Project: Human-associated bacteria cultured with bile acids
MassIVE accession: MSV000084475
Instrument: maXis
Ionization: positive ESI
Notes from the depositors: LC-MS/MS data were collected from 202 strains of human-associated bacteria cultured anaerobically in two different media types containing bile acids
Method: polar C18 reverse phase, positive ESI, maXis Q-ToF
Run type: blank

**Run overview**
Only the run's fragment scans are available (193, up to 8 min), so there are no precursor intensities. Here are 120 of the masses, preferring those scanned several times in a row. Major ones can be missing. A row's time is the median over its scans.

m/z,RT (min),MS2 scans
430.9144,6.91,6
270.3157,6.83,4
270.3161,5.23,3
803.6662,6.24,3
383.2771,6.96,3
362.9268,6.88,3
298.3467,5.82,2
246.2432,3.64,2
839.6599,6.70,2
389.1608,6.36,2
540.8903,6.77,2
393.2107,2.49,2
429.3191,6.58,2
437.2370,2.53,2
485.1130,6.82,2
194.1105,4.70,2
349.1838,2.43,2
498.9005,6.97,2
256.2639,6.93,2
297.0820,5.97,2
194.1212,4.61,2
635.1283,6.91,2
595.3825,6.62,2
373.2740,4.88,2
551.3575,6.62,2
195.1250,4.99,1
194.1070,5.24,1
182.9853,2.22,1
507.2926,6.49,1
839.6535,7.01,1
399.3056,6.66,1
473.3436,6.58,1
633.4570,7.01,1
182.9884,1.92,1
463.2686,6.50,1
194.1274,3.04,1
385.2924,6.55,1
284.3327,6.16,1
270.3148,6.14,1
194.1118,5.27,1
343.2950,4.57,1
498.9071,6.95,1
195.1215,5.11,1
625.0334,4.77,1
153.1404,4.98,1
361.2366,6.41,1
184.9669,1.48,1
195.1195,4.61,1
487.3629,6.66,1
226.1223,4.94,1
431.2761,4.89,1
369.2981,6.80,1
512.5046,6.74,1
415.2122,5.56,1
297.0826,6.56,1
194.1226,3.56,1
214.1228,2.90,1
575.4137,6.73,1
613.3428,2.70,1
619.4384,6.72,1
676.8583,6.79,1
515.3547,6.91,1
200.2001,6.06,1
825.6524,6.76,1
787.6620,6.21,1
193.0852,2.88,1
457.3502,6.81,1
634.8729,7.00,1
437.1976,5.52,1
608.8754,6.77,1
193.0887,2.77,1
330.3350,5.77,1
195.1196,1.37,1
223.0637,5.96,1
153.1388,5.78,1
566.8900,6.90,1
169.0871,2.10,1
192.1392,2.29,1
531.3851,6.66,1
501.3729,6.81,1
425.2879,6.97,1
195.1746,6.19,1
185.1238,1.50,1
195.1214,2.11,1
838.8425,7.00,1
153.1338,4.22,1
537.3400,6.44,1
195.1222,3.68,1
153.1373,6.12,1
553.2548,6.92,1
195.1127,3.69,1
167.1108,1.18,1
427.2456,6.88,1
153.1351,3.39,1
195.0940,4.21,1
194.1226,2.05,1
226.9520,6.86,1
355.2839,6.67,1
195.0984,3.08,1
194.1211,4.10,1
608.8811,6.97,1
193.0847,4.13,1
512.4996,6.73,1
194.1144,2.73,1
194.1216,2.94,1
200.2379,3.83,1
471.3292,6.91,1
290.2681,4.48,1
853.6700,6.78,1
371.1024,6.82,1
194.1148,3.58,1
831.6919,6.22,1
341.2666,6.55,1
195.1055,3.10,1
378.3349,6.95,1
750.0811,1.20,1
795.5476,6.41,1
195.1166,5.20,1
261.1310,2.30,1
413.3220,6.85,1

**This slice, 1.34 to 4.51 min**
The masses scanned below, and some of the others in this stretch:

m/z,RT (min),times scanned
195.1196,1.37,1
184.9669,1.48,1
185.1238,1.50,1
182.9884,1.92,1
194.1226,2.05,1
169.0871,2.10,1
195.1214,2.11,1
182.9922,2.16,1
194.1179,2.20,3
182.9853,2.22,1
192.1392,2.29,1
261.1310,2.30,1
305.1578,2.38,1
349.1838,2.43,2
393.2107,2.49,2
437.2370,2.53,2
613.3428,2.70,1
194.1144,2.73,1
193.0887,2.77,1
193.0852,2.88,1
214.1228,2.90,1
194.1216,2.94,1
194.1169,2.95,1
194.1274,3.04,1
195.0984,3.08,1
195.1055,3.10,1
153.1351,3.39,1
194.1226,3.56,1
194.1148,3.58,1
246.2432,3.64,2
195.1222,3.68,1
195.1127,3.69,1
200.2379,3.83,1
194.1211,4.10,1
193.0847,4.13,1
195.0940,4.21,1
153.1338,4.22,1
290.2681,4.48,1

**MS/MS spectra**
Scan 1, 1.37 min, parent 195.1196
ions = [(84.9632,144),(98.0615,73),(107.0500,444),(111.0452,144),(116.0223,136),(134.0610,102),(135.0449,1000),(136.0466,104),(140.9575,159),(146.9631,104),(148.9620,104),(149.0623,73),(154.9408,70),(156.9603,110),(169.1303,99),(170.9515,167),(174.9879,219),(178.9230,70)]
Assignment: Tentative composition C11H16NO2+. What was isolated is the M+1 isotope of that ion.

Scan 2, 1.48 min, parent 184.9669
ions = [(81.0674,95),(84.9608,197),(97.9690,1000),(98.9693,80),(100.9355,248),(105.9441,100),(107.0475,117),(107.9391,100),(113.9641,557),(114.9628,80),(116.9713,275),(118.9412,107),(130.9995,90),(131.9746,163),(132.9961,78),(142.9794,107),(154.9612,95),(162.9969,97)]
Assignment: Reads as inorganic or metal-containing ion.

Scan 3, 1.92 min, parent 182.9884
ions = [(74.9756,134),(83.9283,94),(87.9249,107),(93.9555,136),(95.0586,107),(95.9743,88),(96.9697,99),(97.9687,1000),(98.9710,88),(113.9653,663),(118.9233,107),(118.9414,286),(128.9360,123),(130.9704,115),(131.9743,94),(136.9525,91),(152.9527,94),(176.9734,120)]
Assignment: Reads as inorganic or metal-containing ion.

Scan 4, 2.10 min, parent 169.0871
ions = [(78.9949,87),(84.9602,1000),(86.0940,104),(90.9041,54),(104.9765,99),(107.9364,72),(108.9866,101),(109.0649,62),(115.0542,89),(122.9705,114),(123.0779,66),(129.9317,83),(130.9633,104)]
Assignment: Tentative composition C9H13O3+. The call may need more than this one scan. Some main peaks are unassigned, so the spectrum may be mixed.

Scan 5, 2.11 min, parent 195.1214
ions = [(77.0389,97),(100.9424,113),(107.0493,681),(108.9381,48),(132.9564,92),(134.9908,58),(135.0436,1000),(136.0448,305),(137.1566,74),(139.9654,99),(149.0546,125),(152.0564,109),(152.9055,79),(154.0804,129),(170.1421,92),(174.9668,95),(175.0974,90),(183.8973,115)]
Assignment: Composition C11H16NO2+; not identified further. What was isolated is the M+1 isotope of that ion.

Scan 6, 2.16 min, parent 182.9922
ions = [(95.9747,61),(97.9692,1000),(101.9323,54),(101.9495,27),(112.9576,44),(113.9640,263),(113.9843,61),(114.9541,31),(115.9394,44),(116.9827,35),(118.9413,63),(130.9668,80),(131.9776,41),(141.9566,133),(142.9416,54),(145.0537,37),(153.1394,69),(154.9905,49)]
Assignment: Reads as inorganic or metal-containing ion.

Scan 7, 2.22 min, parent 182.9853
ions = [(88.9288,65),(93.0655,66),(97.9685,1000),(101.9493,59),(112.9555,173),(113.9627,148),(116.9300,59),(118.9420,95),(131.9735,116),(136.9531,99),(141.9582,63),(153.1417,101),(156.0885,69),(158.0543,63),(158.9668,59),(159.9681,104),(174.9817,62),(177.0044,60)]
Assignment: Reads as inorganic or metal-containing ion.

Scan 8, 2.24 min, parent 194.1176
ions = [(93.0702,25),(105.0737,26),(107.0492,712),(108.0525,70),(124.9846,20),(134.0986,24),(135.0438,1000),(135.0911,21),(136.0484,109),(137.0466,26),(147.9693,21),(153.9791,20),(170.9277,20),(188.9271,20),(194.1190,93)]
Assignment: Composition C11H16NO2+; not identified further. This scan alone may not settle the call.
Assigned peaks: 194.1190 C11H16NO2+ (precursor) | 135.0438 C8H7O2+ (C3H9N lost) | 107.0492 C7H7O+ (C4H9NO lost)

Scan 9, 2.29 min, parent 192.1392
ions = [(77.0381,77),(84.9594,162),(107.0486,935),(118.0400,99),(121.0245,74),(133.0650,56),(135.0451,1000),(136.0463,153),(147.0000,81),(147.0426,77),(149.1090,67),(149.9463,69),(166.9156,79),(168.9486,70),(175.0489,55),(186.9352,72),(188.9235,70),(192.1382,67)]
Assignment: Tentative composition C12H18NO+. This scan alone may not settle the call. Some main peaks are unassigned, so the spectrum may be mixed.

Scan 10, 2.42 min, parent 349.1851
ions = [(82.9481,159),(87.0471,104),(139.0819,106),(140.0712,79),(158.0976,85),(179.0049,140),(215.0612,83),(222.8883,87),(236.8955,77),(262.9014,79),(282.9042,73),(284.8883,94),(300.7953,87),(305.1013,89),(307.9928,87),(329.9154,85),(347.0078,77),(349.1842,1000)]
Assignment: Tentative composition C18H23F2N4O+. This scan alone may not settle the call.

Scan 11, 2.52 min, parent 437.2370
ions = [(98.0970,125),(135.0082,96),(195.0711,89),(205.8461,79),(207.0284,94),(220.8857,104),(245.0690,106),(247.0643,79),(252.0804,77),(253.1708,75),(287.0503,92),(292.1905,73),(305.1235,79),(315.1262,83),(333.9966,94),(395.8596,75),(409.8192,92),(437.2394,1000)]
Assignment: Composition C19H34N4NaO6+; not identified further. This ion alone may not settle the call.

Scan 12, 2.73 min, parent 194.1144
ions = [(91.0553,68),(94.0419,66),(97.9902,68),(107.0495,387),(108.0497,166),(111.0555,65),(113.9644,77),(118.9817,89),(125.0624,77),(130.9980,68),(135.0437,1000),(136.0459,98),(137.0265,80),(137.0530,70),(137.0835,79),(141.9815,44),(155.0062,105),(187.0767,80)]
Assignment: No confident formula. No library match.

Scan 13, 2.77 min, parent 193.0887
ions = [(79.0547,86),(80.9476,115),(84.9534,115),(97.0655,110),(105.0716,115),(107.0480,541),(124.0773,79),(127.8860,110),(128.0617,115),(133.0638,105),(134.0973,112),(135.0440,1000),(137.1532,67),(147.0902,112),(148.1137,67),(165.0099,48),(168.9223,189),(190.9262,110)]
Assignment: No confident formula. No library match.

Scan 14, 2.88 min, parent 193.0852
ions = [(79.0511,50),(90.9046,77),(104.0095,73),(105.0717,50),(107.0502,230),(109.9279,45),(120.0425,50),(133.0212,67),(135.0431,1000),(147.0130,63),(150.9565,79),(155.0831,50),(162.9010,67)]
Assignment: Composition C11H13O3+; not identified further. This scan alone may not settle the call.
Assigned peaks: 135.0431 C8H7O2+ (C3H6O lost)
Ranked candidates for C11H12O3 [M+H]+: Piperonyl acetone, CC(=O)CCc1ccc2c(c1)OCO2 18% | not listed 82%

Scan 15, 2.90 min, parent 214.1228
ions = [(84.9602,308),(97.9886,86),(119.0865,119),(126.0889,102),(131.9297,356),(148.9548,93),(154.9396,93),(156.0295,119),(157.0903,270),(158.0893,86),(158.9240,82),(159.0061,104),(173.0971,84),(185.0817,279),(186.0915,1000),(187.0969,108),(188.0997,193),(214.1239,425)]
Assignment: Tentative composition C14H16NO+.

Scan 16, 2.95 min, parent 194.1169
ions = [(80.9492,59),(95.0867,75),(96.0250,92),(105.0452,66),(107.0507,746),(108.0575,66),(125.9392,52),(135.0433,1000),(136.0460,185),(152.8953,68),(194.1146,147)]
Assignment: Tentative composition C11H16NO2+. This scan alone may not settle the call.
Assigned peaks: 135.0433 C8H7O2+ (C3H9N lost)

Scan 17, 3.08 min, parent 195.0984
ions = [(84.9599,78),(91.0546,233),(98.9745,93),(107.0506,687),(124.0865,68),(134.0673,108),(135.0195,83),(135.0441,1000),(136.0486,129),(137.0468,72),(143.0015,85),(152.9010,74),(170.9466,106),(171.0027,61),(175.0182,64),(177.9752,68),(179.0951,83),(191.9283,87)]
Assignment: By mass alone: 124.0865 C6H10N3+. No confident formula. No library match.

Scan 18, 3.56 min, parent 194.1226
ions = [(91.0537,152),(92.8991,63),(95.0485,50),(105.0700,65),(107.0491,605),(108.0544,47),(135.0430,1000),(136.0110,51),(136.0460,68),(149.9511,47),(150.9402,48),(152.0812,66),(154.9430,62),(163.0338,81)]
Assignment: No confident formula. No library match.

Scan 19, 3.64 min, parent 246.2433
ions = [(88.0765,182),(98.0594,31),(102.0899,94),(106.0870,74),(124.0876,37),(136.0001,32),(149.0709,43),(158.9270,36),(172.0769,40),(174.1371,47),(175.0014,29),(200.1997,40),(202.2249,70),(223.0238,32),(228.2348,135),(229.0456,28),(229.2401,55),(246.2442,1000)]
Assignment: Tentative composition C14H32NO2+.

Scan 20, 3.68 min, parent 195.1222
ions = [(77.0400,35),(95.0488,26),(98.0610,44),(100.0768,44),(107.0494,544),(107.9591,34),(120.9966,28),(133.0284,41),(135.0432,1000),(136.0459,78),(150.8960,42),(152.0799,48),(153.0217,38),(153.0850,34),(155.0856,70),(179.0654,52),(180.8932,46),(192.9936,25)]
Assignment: Tentative composition C11H16NO2+. What was isolated is the M+1 isotope of that ion.

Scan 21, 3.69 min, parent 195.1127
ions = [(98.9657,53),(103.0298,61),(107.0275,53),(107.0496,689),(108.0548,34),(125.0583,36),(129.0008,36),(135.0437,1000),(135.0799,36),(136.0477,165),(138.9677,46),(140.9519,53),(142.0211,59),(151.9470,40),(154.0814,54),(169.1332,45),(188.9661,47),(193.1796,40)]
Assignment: Composition C10H15N2O2+; not identified further. This scan alone may not settle the call.
Assigned peaks: 135.0437 C8H7O2+ (C2H8N2 lost) | 107.0496 C7H7O+ (C3H8N2O lost)
Ranked candidates for C10H14N2O2 [M+H]+: 4-[(2-aminoethylamino)methyl]benzoic acid, NCCNCc1ccc(C(=O)O)cc1 9% | 2-aminoethyl 4-(aminomethyl)benzoate, NCCOC(=O)c1ccc(CN)cc1 4% | not listed 87%

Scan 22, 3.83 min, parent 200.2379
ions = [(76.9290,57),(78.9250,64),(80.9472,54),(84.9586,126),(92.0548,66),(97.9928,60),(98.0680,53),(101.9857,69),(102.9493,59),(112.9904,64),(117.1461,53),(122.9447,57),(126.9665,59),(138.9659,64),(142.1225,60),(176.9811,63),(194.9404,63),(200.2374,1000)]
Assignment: Composition C13H30N+; not identified further. This scan alone may not settle the call.

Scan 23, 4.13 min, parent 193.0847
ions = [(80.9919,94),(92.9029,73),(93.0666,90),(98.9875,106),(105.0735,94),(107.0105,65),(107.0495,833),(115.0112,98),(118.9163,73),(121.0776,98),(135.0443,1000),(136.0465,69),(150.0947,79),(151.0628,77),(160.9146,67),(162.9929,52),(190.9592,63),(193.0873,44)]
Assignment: Tentative composition C11H13O3+. This scan alone may not settle the call.
Assigned peaks: 193.0873 C11H13O3+ (precursor) | 135.0443 C8H7O2+ (C3H6O lost) | 107.0495 C7H7O+ (C4H6O2 lost)
Ranked candidates for C11H12O3 [M+H]+: Piperonyl acetone, CC(=O)CCc1ccc2c(c1)OCO2 20% | not listed 80%

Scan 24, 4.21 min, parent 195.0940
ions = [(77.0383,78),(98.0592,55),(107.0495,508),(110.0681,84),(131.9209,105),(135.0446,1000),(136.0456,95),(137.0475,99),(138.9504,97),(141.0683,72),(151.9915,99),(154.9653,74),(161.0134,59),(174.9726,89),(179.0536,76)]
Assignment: By mass alone: 77.0383 C6H5+. No confident formula. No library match.

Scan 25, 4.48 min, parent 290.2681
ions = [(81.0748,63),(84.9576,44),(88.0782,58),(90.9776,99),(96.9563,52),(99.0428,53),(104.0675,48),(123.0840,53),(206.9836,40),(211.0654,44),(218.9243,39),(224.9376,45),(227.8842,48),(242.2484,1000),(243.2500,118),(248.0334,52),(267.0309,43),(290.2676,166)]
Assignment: Composition C16H36NO3+; not identified further. This scan alone may not settle the call.
Assigned peaks: 290.2676 C16H36NO3+ (precursor) | 242.2484 C15H32NO+ (CH4O2 lost)

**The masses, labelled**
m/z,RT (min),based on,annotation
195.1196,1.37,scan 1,perhaps an isotope peak of C11H16NO2+
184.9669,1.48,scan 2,probably an inorganic or metal-containing ion
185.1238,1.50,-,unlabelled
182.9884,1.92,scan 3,probably an inorganic or metal-containing ion
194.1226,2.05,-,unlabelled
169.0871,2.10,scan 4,tentatively C9H13O3+ (the spectrum may be mixed)
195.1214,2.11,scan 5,perhaps an isotope peak of C11H16NO2+
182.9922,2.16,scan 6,probably an inorganic or metal-containing ion
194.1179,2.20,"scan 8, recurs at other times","probably C11H16NO2+ (perhaps background, or a peak's tail)"
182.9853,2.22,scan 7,probably an inorganic or metal-containing ion
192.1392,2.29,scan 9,tentatively C12H18NO+ (the spectrum may be mixed)
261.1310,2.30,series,"likely a PEG-type polymer or detergent, one of a series 44.026 Da apart in neutral mass"
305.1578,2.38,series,"likely a PEG-type polymer or detergent, one of a series 44.026 Da apart in neutral mass"
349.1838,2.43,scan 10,tentatively C18H23F2N4O+
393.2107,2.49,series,"likely a PEG-type polymer or detergent, one of a series 44.026 Da apart in neutral mass"
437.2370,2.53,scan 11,probably C19H34N4NaO6+
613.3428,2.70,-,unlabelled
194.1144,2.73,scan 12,unlabelled
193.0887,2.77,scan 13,unlabelled
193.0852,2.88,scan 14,probably C11H13O3+
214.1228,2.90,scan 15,tentatively C14H16NO+
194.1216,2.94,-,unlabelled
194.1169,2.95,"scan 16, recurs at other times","tentatively C11H16NO2+ (perhaps background, or a peak's tail)"
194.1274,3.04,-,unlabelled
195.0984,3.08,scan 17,unlabelled
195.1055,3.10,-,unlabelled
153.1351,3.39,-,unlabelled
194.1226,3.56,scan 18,unlabelled
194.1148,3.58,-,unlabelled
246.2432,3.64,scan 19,tentatively C14H32NO2+
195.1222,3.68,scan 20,perhaps an isotope peak of C11H16NO2+
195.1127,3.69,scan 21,probably C10H15N2O2+
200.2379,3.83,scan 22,probably C13H30N+
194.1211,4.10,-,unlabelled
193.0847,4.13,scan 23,tentatively C11H13O3+
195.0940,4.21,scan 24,unlabelled
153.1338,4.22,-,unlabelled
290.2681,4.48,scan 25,probably C16H36NO3+